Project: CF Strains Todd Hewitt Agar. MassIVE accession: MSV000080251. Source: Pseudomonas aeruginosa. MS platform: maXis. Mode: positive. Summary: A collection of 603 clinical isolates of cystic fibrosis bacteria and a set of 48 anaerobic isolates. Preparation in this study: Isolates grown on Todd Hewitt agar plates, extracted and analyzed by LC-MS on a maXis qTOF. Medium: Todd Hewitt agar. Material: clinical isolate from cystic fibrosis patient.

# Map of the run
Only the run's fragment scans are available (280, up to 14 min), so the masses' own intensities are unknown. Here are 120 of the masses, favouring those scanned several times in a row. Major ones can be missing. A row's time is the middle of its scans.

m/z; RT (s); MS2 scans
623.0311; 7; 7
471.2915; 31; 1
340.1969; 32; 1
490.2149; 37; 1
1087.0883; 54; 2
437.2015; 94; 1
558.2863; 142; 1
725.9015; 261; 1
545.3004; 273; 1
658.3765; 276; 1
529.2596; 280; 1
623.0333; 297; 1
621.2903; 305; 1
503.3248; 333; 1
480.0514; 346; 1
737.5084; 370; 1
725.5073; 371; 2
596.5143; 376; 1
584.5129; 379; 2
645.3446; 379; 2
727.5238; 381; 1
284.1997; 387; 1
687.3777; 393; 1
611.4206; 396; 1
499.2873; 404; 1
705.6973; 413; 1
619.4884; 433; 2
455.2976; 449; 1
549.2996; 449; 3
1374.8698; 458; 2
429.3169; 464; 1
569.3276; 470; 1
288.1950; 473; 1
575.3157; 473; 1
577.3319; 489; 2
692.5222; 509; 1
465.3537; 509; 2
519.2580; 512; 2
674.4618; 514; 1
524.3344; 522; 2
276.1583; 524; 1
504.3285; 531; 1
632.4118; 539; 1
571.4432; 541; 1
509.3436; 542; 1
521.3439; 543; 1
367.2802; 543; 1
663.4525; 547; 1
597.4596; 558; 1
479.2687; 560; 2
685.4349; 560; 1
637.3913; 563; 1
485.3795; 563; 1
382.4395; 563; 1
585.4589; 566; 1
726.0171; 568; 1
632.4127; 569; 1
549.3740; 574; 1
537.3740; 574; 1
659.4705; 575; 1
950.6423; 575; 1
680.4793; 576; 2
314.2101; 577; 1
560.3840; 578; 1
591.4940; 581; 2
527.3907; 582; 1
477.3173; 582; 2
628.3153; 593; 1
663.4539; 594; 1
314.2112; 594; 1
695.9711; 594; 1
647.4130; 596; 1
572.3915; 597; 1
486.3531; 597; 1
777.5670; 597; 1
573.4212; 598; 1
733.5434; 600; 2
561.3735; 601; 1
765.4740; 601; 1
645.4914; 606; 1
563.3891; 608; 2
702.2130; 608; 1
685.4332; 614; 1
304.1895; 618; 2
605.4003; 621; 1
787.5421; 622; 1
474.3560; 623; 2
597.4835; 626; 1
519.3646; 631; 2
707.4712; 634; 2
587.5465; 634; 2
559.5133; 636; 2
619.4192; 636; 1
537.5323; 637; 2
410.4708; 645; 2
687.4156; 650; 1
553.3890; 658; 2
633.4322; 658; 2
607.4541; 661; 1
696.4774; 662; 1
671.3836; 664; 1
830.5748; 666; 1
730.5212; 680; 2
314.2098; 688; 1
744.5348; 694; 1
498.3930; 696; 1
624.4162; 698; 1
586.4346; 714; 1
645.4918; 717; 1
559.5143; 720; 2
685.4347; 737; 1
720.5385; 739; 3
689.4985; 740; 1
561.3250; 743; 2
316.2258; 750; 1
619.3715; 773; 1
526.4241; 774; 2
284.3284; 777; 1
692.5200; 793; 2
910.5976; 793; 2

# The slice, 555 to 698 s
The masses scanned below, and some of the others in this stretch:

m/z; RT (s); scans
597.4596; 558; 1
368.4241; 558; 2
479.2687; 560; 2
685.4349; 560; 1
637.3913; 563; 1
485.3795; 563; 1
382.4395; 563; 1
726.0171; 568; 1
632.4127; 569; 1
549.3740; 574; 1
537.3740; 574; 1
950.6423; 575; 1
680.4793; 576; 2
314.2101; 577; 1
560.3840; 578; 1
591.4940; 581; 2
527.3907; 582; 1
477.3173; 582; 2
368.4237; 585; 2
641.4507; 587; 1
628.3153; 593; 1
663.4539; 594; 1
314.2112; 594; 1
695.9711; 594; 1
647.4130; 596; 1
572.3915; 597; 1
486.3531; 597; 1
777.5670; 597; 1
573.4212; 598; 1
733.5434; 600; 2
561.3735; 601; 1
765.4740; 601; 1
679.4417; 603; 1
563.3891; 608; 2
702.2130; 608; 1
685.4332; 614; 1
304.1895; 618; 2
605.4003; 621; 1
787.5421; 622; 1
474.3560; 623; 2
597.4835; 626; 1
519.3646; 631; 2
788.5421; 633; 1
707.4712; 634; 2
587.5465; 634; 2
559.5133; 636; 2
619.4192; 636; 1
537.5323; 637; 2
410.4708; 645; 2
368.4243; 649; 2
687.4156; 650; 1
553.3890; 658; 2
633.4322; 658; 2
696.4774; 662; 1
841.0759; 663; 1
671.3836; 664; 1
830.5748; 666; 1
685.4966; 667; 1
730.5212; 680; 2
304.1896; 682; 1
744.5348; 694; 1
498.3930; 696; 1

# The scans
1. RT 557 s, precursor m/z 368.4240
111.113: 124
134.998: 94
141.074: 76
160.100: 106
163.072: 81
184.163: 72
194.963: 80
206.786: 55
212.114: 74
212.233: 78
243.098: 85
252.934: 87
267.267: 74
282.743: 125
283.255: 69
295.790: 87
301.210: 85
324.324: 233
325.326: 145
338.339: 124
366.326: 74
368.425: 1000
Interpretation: Ion formula probably C25H54N+. This scan alone may not settle the call.

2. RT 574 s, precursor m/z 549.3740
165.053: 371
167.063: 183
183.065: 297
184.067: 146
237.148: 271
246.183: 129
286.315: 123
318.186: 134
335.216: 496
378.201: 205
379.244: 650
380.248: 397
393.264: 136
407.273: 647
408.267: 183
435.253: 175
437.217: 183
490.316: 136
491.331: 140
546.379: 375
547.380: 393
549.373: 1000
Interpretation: No confident formula. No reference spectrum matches.

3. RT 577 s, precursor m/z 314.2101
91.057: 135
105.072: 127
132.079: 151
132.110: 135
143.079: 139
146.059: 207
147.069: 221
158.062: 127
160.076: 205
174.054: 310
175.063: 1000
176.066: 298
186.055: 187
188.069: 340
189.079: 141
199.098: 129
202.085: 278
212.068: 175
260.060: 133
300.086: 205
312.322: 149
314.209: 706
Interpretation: Ion C20H28NO2+, likely [M+H]+ of C20H27NO2; structure open.

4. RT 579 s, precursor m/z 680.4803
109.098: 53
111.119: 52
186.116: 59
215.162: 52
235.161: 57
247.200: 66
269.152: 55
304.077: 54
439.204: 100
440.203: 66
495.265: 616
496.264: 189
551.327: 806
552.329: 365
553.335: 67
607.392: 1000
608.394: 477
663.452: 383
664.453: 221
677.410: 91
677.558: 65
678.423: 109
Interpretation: [M+NH4]+ of C42H63O4P; probably Tris(2,4-di-tert-butylphenyl)phosphate, CC(C)(C)c1ccc(OP(=O)(Oc2ccc(C(C)(C)C)cc2C(C)(C)C)Oc2ccc(C(C)(C)C)cc2C(C)(C)C)c(C(C)(C)C)c1 or a near isomer.
Ranked candidates for C42H63O4P [M+NH4]+: Tris(2,4-di-tert-butylphenyl)phosphate, CC(C)(C)c1ccc(OP(=O)(Oc2ccc(C(C)(C)C)cc2C(C)(C)C)Oc2ccc(C(C)(C)C)cc2C(C)(C)C)c(C(C)(C)C)c1 (0.42); other (0.58)
Assigned peaks: 439.204 C26H32O4P+; 495.265 C30H40O4P+; 551.327 C34H48O4P+; 607.392 C38H56O4P+ (C4H11N lost); 663.452 C42H64O4P+ (NH3 lost)

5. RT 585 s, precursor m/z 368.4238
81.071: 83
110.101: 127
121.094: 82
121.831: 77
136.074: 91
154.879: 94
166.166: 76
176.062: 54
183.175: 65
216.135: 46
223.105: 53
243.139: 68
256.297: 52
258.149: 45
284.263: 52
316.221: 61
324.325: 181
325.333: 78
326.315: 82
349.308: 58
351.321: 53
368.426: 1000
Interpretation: Ion formula probably C25H54N+. This scan alone may not settle the call.

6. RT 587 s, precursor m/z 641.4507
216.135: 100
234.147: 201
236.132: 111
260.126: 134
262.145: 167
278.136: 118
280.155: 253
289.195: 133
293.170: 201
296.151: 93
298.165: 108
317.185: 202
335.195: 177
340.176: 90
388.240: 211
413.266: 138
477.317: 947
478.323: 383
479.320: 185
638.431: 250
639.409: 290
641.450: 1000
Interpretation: Ion formula probably C36H62N2NaO6+. This ion alone may not settle the call.
Assigned peaks: 216.135 C12H19NNaO+; 280.155 C15H22NO4+; 289.195 C22H25+; 298.165 C15H24NO5+; 340.176 C17H26NO6+; 641.450 C36H62N2NaO6+ (precursor)

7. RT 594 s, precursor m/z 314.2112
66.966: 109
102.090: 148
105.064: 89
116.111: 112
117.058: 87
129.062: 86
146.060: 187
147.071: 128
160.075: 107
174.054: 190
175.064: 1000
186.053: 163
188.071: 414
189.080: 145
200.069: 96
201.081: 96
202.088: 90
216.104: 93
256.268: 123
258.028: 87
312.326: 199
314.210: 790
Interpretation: Ion C20H28NO2+, likely [M+H]+ of C20H27NO2; structure open.

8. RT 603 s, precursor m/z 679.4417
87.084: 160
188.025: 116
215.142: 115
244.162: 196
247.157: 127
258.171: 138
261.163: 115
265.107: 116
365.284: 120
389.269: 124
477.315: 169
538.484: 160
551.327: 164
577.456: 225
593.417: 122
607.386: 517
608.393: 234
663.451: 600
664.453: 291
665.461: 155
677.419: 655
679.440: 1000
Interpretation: No confident formula. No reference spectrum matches.

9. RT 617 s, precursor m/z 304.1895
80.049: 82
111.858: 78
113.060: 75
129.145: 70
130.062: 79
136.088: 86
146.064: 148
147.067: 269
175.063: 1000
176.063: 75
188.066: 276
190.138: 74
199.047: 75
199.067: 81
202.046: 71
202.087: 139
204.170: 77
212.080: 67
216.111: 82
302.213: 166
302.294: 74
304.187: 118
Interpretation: Composition C18H26NO3+; not identified further.
Assigned peaks: 80.049 C5H6N+; 113.060 C6H9O2+; 202.087 C12H12NO2+; 304.187 C18H26NO3+ (precursor)

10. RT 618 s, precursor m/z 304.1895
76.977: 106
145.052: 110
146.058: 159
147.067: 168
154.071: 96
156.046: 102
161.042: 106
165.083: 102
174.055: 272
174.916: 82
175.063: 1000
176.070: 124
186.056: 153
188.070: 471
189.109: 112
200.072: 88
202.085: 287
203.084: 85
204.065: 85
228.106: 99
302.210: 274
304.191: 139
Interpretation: Composition C18H26NO3+; not identified further.
Assigned peaks: 146.058 C9H8NO+; 174.055 C10H8NO2+; 176.070 C10H10NO2+; 188.070 C11H10NO2+; 202.085 C12H12NO2+; 204.065 C11H10NO3+; 304.191 C18H26NO3+ (precursor)

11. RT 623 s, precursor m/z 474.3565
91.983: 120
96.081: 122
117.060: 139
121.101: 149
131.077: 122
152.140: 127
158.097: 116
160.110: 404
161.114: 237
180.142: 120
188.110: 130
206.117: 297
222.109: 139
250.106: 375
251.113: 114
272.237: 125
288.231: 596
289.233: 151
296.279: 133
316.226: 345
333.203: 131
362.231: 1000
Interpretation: Ion formula probably C29H48NO4+.
Assigned peaks: 96.081 C6H10N+; 121.101 C9H13+; 160.110 C11H14N+; 206.117 C12H16NO2+; 250.106 C13H16NO4+; 272.237 C19H30N+; 288.231 C19H30NO+; 316.226 C20H30NO2+; 333.203 C20H29O4+; 362.231 C21H32NO4+

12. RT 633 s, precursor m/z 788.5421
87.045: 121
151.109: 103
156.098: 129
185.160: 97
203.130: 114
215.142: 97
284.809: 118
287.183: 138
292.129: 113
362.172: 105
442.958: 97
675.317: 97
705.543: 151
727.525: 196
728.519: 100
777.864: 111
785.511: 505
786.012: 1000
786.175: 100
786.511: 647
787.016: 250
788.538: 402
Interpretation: Mass differences fit C2H4O2 to 728.519. By mass alone: 87.045 C4H7O2+. No confident formula. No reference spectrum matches.

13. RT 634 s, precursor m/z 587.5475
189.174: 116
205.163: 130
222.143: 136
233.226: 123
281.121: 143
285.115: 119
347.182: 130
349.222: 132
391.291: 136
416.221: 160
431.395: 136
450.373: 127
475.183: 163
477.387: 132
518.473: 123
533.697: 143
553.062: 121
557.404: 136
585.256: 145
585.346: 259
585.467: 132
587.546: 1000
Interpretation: Ion formula probably C36H72N2NaO2+. This ion alone may not settle the call. Some main peaks are unassigned, so the spectrum may be mixed.

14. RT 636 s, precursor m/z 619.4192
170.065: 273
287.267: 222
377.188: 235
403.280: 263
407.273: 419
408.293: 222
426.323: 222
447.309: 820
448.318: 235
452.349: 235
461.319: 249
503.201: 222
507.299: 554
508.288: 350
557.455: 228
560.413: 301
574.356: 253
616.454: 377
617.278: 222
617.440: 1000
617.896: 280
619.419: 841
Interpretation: Mass differences fit C2H7N to 574.356. No confident formula. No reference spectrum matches.

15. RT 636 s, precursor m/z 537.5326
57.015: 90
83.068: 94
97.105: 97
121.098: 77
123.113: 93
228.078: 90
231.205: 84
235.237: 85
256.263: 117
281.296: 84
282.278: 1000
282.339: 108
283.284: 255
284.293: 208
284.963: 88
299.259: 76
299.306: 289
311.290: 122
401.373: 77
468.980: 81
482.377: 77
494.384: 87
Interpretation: Ion C34H69N2O2+, likely [M+H]+ of C34H68N2O2; structure open. This scan alone may not settle the call.
Ranked candidates for C34H68N2O2 [M+H]+: N-[2-(hexadecanoylamino)ethyl]hexadecanamide, CCCCCCCCCCCCCCCC(=O)NCCNC(=O)CCCCCCCCCCCCCCC (0.15); other (0.85)
Assigned peaks: 231.205 C12H27N2O2+; 256.263 C16H34NO+; 281.296 C18H37N2+; 282.278 C18H36NO+; 284.293 C18H38NO+; 299.306 C18H39N2O+

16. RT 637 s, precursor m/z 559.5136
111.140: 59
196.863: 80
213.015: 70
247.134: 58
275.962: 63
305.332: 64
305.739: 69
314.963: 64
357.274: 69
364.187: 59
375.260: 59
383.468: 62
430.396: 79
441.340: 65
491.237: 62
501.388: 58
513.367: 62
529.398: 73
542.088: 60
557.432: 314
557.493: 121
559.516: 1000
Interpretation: Appears at about the same time as scan 15, and together they fit one molecule, C34H68N2O2, as [M+H]+ there and [M+Na]+ here. So this ion is probably C34H68N2NaO2+.

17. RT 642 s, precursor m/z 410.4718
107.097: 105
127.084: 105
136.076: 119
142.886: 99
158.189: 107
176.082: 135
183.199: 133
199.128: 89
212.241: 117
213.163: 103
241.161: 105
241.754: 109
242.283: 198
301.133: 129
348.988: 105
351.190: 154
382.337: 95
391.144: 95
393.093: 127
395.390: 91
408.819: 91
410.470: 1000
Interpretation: Ion formula probably C28H60N+.

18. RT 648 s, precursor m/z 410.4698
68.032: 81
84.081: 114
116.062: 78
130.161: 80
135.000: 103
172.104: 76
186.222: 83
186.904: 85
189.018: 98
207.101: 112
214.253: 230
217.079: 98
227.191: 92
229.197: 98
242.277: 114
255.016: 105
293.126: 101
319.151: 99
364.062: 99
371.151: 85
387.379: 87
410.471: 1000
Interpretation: Ion formula probably C28H60N+. This scan alone may not settle the call.

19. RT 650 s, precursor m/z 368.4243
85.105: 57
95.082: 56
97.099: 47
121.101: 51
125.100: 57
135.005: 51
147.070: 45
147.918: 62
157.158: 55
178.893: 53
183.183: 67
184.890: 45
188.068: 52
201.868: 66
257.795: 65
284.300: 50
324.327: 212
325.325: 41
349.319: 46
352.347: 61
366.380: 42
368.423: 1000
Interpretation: Ion formula probably C25H54N+. This scan alone may not settle the call.

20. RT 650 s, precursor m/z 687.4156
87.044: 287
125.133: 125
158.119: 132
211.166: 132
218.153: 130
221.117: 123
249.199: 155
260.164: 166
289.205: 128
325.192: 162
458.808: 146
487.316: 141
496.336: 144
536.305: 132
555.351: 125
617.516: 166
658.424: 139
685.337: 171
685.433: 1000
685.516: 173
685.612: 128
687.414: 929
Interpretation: By mass alone: 125.133 C9H17+, 87.044 C4H7O2+. No confident formula. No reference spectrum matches.

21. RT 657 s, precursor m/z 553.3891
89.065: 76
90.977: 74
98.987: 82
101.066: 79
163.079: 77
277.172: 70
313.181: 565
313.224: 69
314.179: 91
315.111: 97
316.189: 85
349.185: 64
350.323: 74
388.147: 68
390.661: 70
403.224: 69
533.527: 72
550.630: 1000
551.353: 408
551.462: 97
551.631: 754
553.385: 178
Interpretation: Ion formula probably C33H54NaO5+. This scan alone may not settle the call. Some main peaks are unassigned, so the spectrum may be mixed.

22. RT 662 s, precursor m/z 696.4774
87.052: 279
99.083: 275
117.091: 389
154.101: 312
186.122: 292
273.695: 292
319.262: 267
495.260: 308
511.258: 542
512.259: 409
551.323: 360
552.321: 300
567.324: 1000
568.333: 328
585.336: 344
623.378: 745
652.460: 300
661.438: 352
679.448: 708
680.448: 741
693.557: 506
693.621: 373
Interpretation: Mass differences fit NH3 to 679.448, H2O + NH3 to 661.438. No confident formula. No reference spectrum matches.

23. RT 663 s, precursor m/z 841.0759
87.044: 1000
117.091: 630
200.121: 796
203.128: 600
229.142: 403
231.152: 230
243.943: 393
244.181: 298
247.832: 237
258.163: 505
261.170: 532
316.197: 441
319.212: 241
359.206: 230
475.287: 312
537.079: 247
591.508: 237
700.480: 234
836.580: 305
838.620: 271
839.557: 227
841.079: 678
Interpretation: By mass alone: 117.091 C6H13O2+, 87.044 C4H7O2+. No confident formula. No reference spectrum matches.

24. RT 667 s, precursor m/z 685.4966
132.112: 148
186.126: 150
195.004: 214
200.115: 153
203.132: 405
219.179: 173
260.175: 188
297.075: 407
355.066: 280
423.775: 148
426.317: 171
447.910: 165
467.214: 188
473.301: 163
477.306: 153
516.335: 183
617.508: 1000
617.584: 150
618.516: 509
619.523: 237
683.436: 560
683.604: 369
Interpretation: By mass alone: 132.112 C5H14N3O+. No confident formula. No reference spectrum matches.

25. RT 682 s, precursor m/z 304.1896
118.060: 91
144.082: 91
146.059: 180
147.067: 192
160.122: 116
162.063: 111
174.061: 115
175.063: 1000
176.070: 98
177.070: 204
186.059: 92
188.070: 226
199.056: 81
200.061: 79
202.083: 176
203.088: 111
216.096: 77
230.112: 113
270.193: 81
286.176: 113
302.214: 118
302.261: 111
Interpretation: Composition C18H26NO3+; not identified further.
Assigned peaks: 144.082 C10H10N+; 146.059 C9H8NO+; 176.070 C10H10NO2+; 188.070 C11H10NO2+

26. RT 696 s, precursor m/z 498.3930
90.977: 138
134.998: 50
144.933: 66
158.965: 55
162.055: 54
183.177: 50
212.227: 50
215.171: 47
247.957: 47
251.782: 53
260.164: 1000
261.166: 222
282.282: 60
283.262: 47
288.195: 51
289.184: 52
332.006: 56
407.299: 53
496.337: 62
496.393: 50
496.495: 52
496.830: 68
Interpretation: Ion formula probably C32H52NO3+.
Assigned peaks: 162.055 C9H8NO2+; 260.164 C16H22NO2+; 283.262 C18H35O2+; 288.195 C18H26NO2+

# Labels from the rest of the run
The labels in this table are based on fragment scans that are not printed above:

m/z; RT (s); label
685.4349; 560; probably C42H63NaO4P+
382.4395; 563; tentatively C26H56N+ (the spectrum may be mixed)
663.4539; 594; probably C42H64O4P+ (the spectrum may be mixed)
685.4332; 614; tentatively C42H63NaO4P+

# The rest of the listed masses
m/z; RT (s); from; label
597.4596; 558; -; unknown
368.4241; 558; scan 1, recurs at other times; tentatively C25H54N+ (perhaps background, or a peak's tail)
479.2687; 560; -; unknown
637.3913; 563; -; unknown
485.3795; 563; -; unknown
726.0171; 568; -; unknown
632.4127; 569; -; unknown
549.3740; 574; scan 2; unknown
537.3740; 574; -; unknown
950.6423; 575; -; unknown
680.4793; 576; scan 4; likely Tris(2,4-di-tert-butylphenyl)phosphate or an isomer, C42H63O4P [M+NH4]+, usually a lab contaminant
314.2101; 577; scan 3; probably C20H27NO2 [M+H]+
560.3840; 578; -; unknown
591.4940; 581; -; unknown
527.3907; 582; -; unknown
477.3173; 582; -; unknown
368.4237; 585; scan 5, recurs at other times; tentatively C25H54N+ (perhaps background, or a peak's tail)
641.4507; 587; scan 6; tentatively C36H62N2NaO6+
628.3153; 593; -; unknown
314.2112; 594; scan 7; probably C20H27NO2 [M+H]+
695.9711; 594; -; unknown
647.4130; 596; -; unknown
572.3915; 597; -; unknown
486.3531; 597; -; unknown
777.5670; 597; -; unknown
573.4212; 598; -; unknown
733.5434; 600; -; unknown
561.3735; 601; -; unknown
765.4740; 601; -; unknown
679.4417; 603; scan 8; unknown
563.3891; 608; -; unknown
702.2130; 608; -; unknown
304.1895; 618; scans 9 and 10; C18H26NO3+
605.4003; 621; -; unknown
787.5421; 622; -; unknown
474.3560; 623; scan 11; tentatively C29H48NO4+
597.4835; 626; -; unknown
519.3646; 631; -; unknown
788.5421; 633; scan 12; unknown
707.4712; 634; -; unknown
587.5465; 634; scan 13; tentatively C36H72N2NaO2+ (the spectrum may be mixed)
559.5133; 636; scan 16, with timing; probably [M+Na]+ of the molecule that gives 537.5323 (C34H68N2O2)
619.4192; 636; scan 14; unknown
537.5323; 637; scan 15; probably C34H68N2O2 [M+H]+
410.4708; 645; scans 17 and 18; tentatively C28H60N+
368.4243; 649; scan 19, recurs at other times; tentatively C25H54N+ (perhaps background, or a peak's tail)
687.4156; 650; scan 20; unknown
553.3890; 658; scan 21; tentatively C33H54NaO5+ (the spectrum may be mixed)
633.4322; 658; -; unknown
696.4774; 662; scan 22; unknown
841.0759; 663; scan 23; unknown
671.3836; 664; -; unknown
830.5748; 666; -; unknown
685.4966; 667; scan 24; unknown
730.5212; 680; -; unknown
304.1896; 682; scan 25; C18H26NO3+
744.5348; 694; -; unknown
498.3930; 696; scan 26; tentatively C32H52NO3+

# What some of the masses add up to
- At 637 s, 2 masses probably come from one molecule, C34H68N2O2: 537.5323 [M+H]+ and 559.5133 [M+Na]+.